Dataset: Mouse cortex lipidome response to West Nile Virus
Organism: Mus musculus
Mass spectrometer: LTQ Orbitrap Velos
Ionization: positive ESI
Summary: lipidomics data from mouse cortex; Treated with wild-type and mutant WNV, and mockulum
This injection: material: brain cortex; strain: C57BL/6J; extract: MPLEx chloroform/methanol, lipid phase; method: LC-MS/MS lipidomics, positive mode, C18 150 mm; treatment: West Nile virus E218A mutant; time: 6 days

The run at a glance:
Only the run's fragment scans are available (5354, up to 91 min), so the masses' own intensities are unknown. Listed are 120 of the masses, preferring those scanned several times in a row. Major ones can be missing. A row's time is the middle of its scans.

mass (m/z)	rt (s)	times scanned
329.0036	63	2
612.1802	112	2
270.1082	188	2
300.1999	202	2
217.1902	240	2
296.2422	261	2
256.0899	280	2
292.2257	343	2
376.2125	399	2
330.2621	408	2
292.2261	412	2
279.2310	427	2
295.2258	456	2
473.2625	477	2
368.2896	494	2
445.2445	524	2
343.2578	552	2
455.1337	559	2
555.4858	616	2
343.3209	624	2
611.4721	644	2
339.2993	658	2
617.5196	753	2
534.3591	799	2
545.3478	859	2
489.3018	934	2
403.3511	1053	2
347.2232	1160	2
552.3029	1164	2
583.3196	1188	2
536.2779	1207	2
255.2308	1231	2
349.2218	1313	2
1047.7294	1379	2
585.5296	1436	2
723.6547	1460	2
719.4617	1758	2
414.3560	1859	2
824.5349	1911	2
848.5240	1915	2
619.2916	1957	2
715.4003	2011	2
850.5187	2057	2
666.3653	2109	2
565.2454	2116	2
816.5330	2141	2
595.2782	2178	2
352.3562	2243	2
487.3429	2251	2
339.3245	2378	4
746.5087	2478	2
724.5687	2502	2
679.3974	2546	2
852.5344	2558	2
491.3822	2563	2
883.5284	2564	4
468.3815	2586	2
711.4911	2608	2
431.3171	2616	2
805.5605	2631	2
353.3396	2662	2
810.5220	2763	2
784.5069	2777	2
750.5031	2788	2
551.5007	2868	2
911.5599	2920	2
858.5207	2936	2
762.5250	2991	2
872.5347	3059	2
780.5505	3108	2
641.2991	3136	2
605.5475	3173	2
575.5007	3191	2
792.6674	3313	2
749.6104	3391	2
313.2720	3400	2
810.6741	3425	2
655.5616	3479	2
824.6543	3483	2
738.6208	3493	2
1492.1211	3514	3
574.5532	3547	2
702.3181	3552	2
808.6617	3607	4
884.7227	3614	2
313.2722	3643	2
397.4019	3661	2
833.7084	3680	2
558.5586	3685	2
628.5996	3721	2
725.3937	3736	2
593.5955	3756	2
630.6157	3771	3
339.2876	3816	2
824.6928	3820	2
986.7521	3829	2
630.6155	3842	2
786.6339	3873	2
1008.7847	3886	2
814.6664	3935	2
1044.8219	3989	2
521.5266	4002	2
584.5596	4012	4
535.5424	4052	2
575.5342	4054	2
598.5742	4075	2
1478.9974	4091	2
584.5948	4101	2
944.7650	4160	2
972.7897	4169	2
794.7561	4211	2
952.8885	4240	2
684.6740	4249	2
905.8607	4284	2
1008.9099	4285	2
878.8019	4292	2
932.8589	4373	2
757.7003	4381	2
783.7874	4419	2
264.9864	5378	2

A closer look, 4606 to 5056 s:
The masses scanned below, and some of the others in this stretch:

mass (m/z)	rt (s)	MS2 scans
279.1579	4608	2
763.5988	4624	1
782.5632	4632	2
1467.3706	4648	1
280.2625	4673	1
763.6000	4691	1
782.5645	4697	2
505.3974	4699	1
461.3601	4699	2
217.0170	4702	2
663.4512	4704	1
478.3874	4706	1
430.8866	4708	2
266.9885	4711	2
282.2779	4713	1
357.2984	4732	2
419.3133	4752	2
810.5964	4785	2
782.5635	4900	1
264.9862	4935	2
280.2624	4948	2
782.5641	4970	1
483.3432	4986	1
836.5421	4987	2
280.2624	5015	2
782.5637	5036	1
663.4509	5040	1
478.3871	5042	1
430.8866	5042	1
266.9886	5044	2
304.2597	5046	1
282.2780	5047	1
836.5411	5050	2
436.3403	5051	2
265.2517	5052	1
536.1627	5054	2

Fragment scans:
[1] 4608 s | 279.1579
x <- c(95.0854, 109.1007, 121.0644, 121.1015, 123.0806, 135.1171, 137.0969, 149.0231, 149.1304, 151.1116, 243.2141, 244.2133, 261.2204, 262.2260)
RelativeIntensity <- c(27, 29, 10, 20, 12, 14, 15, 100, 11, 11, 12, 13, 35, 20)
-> Fragment formulas: 149.0231 C8H5O3+, 109.1007 C8H13+, 95.0854 C7H11+. Ion C16H23O4+, likely [M+H]+ of C16H22O4; structure open. Confidence 0.95.

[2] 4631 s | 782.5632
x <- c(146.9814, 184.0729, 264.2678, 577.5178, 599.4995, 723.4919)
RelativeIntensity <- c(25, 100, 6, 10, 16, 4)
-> Fragment formulas: 723.4919 C39H73NaO8P+, 599.4995 C37H68NaO4+, 264.2678 C18H34N+, 146.9814 C2H5NaO4P+. The ion is C42H82NNaO8P+. Confidence 0.97.

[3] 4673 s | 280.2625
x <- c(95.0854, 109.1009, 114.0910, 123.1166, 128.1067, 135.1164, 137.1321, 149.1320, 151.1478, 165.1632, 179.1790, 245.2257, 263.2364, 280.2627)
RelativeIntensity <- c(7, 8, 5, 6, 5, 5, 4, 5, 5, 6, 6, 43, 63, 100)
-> The ion is C18H34NO+. Confidence 1.00.

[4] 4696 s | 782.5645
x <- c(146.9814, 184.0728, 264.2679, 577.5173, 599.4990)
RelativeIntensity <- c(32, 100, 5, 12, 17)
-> The ion is C42H82NNaO8P+. Confidence 0.97.

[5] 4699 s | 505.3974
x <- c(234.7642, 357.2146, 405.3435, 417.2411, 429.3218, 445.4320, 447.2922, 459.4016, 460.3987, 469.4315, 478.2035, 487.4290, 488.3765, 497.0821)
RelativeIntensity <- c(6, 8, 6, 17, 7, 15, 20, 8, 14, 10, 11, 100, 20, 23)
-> Best ion formula, uncertain: C30H53N2O4+. A better scan would help confirm this. Much of the strong signal is not assigned to this ion.

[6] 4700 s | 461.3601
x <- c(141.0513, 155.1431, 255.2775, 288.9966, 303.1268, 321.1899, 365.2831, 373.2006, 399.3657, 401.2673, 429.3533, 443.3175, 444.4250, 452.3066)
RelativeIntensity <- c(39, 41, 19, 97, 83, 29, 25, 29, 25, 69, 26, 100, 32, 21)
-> Best ion formula, uncertain: C29H49O4+. Much of the strong signal is not assigned to this ion.

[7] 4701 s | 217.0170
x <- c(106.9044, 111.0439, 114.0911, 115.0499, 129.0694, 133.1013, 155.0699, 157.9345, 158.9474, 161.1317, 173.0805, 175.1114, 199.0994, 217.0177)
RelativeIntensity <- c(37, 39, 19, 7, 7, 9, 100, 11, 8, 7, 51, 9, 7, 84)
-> Fragments with one fitting formula: 111.0439 C6H7O2+.

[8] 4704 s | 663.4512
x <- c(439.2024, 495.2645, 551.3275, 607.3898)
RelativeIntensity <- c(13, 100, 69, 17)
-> Losses from the precursor: C4H8 to 607.3898. Peaks explained: 607.3898 C38H56O4P+, 551.3275 C34H48O4P+, 495.2645 C30H40O4P+. [M+H]+ of C42H63O4P, probably Tris(2,4-di-tert-butylphenyl)phosphate, CC(C)(C)c1ccc(OP(=O)(Oc2ccc(C(C)(C)C)cc2C(C)(C)C)Oc2ccc(C(C)(C)C)cc2C(C)(C)C)c(C(C)(C)C)c1. Confidence 0.80.
Structure candidates for C42H63O4P [M+H]+, most likely first: 0.80 Tris(2,4-di-tert-butylphenyl)phosphate, CC(C)(C)c1ccc(OP(=O)(Oc2ccc(C(C)(C)C)cc2C(C)(C)C)Oc2ccc(C(C)(C)C)cc2C(C)(C)C)c(C(C)(C)C)c1; 0.04 tris(3,5-ditert-butylphenyl) phosphate, CC(C)(C)c1cc(OP(=O)(Oc2cc(C(C)(C)C)cc(C(C)(C)C)c2)Oc2cc(C(C)(C)C)cc(C(C)(C)C)c2)cc(C(C)(C)C)c1; 0.16 other

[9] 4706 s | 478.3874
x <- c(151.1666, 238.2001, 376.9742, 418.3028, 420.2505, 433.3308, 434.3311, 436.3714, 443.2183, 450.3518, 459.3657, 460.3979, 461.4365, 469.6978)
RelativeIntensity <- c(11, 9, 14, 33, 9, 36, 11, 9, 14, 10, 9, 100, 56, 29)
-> Losses from the precursor: C2H7N to 433.3308. Best ion formula, uncertain: C29H52NO4+. A better scan would help confirm this. Much of the strong signal is not assigned to this ion.

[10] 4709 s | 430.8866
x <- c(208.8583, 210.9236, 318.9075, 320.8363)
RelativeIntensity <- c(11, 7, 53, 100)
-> Likely inorganic or metal-containing ion. Confidence 0.80.

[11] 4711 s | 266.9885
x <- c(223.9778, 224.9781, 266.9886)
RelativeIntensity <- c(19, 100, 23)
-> Likely inorganic or metal-containing ion. Confidence 0.80.

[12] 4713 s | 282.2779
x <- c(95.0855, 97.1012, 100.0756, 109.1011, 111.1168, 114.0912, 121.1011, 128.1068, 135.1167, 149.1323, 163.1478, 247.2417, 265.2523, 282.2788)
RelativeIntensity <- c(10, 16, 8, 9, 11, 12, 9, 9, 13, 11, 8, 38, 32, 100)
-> Losses from the precursor: NH3 to 265.2523, H2O + NH3 to 247.2417. Assigned product ions: 265.2523 C18H33O+, 247.2417 C18H31+, 149.1323 C11H17+, 135.1167 C10H15+, 114.0912 C6H12NO+, 97.1012 C7H13+. A weak lead: FA 18:1 amide, C18H35NO, [M+H]+. Confidence 0.53.

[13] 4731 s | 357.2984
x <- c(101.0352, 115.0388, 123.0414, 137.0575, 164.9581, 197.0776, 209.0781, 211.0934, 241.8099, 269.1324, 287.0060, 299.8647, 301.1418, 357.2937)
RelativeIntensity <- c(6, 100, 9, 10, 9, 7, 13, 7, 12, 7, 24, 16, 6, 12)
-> Ion C21H41O4+, likely [M+H]+ of C21H40O4; structure open. Confidence 0.92. Likely class: Fatty Acyls.

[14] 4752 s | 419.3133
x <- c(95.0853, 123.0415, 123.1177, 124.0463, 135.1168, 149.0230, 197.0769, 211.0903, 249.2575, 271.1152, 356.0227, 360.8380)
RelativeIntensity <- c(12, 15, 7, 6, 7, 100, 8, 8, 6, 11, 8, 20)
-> Ion C26H43O4+, likely [M+H]+ of C26H42O4; structure open. Confidence 0.93.

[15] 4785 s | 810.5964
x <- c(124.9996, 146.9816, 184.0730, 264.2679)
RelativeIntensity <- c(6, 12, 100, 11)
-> Fragments: 264.2679 C18H34N+, 184.0730 C5H15NO4P+, 124.9996 C2H6O4P+. Lipid PC 38:4 (C46H84NO8P, [M+H]+); chains and positions are not fixed. Confidence 0.96.

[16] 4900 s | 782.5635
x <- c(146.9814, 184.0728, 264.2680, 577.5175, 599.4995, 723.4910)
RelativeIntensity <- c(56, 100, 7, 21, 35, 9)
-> The ion is C42H82NNaO8P+. Confidence 0.97.

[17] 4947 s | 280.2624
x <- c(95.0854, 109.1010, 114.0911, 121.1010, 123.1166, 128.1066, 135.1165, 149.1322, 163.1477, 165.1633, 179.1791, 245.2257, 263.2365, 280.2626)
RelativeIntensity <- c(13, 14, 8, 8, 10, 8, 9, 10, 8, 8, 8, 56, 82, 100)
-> Peaks explained: 263.2365 C18H31O+, 245.2257 C18H29+. The ion is C18H34NO+. Confidence 1.00.

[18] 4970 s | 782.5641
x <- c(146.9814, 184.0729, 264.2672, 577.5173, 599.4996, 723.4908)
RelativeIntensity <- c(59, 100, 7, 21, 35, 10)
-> Peaks explained: 723.4908 C39H73NaO8P+, 264.2672 C18H34N+, 146.9814 C2H5NaO4P+. The ion is C42H82NNaO8P+. Confidence 0.97.

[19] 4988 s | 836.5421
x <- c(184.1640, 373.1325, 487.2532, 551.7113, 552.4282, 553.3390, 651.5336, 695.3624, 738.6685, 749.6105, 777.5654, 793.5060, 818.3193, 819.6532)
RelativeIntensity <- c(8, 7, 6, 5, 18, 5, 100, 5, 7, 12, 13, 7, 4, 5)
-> Lipid: PS 40:6 (C46H78NO10P, [M+H]+).

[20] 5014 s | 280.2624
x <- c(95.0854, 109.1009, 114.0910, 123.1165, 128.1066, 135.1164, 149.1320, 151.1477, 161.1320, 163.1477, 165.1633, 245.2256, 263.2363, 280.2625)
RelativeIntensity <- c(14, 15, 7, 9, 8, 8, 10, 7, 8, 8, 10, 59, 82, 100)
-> Fragments: 263.2363 C18H31O+, 245.2256 C18H29+, 109.1009 C8H13+. The ion is C18H34NO+. Confidence 1.00.

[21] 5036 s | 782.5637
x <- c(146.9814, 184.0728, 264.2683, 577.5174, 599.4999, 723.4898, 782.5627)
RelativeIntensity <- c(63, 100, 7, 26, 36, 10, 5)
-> Fragment formulas: 723.4898 C39H73NaO8P+, 264.2683 C18H34N+, 146.9814 C2H5NaO4P+. The ion is C42H82NNaO8P+. Confidence 0.97.

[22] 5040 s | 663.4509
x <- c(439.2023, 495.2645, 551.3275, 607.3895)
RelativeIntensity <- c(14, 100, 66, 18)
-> Losses from the precursor: C4H8 to 607.3895. Peaks explained: 607.3895 C38H56O4P+, 551.3275 C34H48O4P+, 495.2645 C30H40O4P+, 439.2023 C26H32O4P+. [M+H]+ of C42H63O4P, probably Tris(2,4-di-tert-butylphenyl)phosphate, CC(C)(C)c1ccc(OP(=O)(Oc2ccc(C(C)(C)C)cc2C(C)(C)C)Oc2ccc(C(C)(C)C)cc2C(C)(C)C)c(C(C)(C)C)c1. Confidence 0.80.
Structure candidates for C42H63O4P [M+H]+, most likely first: 0.80 Tris(2,4-di-tert-butylphenyl)phosphate, CC(C)(C)c1ccc(OP(=O)(Oc2ccc(C(C)(C)C)cc2C(C)(C)C)Oc2ccc(C(C)(C)C)cc2C(C)(C)C)c(C(C)(C)C)c1; 0.04 tris(3,5-ditert-butylphenyl) phosphate, CC(C)(C)c1cc(OP(=O)(Oc2cc(C(C)(C)C)cc(C(C)(C)C)c2)Oc2cc(C(C)(C)C)cc(C(C)(C)C)c2)cc(C(C)(C)C)c1; 0.16 other

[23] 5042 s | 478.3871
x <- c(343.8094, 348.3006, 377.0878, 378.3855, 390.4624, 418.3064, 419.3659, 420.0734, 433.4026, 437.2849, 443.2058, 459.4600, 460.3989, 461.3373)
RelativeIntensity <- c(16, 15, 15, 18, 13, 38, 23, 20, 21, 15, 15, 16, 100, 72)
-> Best ion formula, uncertain: C29H52NO4+.

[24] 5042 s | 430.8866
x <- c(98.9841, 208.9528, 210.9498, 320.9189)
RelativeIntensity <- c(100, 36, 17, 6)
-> Likely inorganic or metal-containing ion. Confidence 0.80.

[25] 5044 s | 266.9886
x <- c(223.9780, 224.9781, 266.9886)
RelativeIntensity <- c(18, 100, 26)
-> Likely inorganic or metal-containing ion. Confidence 0.80.

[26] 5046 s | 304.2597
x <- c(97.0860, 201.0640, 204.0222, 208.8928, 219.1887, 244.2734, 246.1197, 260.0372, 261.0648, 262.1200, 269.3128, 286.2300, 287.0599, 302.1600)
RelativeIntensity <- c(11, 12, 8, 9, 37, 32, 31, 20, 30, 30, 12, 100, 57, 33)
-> The ion is C18H35NNaO+. Another ion of the same compound would help confirm this. Much of the strong signal is not assigned to this ion.

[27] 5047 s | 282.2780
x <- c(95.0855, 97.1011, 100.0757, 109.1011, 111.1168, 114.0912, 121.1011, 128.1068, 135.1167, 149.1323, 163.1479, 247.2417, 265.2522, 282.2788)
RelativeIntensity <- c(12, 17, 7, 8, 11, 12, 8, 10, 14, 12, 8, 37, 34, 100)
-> Losses from the precursor: NH3 to 265.2522, H2O + NH3 to 247.2417. Peaks explained: 265.2522 C18H33O+, 247.2417 C18H31+, 149.1323 C11H17+, 135.1167 C10H15+, 114.0912 C6H12NO+, 97.1011 C7H13+. A weak lead: FA 18:1 amide, C18H35NO, [M+H]+. Confidence 0.50.

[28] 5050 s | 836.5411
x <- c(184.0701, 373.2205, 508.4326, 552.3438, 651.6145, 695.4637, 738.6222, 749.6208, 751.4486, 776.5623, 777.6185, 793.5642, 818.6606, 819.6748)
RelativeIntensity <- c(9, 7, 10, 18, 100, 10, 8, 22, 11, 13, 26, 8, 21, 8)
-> Best ion formula, uncertain: C46H79NO10P+. A better scan would help confirm this.

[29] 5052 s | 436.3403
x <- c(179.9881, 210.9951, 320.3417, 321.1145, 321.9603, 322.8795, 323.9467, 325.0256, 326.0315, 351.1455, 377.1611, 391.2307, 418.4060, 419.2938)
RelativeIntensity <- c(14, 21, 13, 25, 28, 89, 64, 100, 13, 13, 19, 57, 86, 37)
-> Best ion formula, uncertain: C26H46NO4+. Much of the strong signal is not assigned to this ion.

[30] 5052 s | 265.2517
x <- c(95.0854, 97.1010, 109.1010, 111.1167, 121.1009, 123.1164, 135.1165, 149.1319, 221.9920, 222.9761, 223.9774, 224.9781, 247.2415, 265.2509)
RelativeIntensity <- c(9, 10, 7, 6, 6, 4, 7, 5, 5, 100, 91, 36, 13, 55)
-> Losses from the precursor: H2O to 247.2415. The ion is C18H33O+. Much of the strong signal is not assigned to this ion.

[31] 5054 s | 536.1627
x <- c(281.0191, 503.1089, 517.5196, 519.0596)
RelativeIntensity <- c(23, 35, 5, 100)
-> Likely siloxane background ion. A better scan would help confirm this. Confidence 0.93.

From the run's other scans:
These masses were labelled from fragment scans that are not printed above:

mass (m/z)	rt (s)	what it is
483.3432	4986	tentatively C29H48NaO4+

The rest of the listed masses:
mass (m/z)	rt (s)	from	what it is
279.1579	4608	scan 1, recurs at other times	probably C16H22O4 [M+H]+ (perhaps background, or a peak's tail)
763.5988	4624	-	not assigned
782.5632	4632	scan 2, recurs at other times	C42H82NNaO8P+ (perhaps background, or a peak's tail)
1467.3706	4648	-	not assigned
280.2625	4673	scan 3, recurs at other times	C18H34NO+ (perhaps background, or a peak's tail)
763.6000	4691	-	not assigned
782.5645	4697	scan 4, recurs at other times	C42H82NNaO8P+ (perhaps background, or a peak's tail)
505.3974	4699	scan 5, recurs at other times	tentatively C30H53N2O4+ (the spectrum may be mixed) (perhaps background, or a peak's tail)
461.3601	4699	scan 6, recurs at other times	tentatively C29H49O4+ (the spectrum may be mixed) (perhaps background, or a peak's tail)
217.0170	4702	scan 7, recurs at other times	not assigned (perhaps background, or a peak's tail)
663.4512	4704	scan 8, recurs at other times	likely Tris(2,4-di-tert-butylphenyl)phosphate, C42H63O4P [M+H]+, usually a lab contaminant (perhaps background, or a peak's tail)
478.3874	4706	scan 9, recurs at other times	tentatively C29H52NO4+ (the spectrum may be mixed) (perhaps background, or a peak's tail)
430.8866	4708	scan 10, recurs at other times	probably an inorganic or metal-containing ion (perhaps background, or a peak's tail)
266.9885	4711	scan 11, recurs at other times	probably an inorganic or metal-containing ion (perhaps background, or a peak's tail)
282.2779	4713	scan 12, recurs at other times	tentatively FA 18:1 amide, C18H35NO [M+H]+, usually a lab contaminant (perhaps background, or a peak's tail)
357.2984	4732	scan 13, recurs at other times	probably C21H40O4 [M+H]+ (perhaps background, or a peak's tail)
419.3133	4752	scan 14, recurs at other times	probably C26H42O4 [M+H]+ (perhaps background, or a peak's tail)
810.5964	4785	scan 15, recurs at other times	PC 38:4, C46H84NO8P [M+H]+ (perhaps background, or a peak's tail)
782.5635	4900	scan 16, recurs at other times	C42H82NNaO8P+ (perhaps background, or a peak's tail)
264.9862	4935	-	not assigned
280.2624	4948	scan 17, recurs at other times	C18H34NO+ (perhaps background, or a peak's tail)
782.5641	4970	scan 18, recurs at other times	C42H82NNaO8P+ (perhaps background, or a peak's tail)
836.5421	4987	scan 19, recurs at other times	PS 40:6, C46H78NO10P [M+H]+ (perhaps background, or a peak's tail)
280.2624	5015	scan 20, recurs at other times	C18H34NO+ (perhaps background, or a peak's tail)
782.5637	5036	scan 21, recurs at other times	C42H82NNaO8P+ (perhaps background, or a peak's tail)
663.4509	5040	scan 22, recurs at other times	likely Tris(2,4-di-tert-butylphenyl)phosphate, C42H63O4P [M+H]+, usually a lab contaminant (perhaps background, or a peak's tail)
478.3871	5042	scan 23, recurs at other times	tentatively C29H52NO4+ (perhaps background, or a peak's tail)
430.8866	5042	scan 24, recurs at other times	probably an inorganic or metal-containing ion (perhaps background, or a peak's tail)
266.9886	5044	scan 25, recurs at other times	probably an inorganic or metal-containing ion (perhaps background, or a peak's tail)
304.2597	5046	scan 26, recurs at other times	probably C18H35NNaO+ (the spectrum may be mixed) (perhaps background, or a peak's tail)
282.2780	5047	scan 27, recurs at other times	tentatively FA 18:1 amide, C18H35NO [M+H]+, usually a lab contaminant (perhaps background, or a peak's tail)
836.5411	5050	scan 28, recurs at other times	tentatively C46H79NO10P+ (perhaps background, or a peak's tail)
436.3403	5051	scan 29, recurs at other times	tentatively C26H46NO4+ (the spectrum may be mixed) (perhaps background, or a peak's tail)
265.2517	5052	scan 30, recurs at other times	probably C18H33O+ (the spectrum may be mixed) (perhaps background, or a peak's tail)
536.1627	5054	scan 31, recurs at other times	probably a siloxane background ion (perhaps background, or a peak's tail)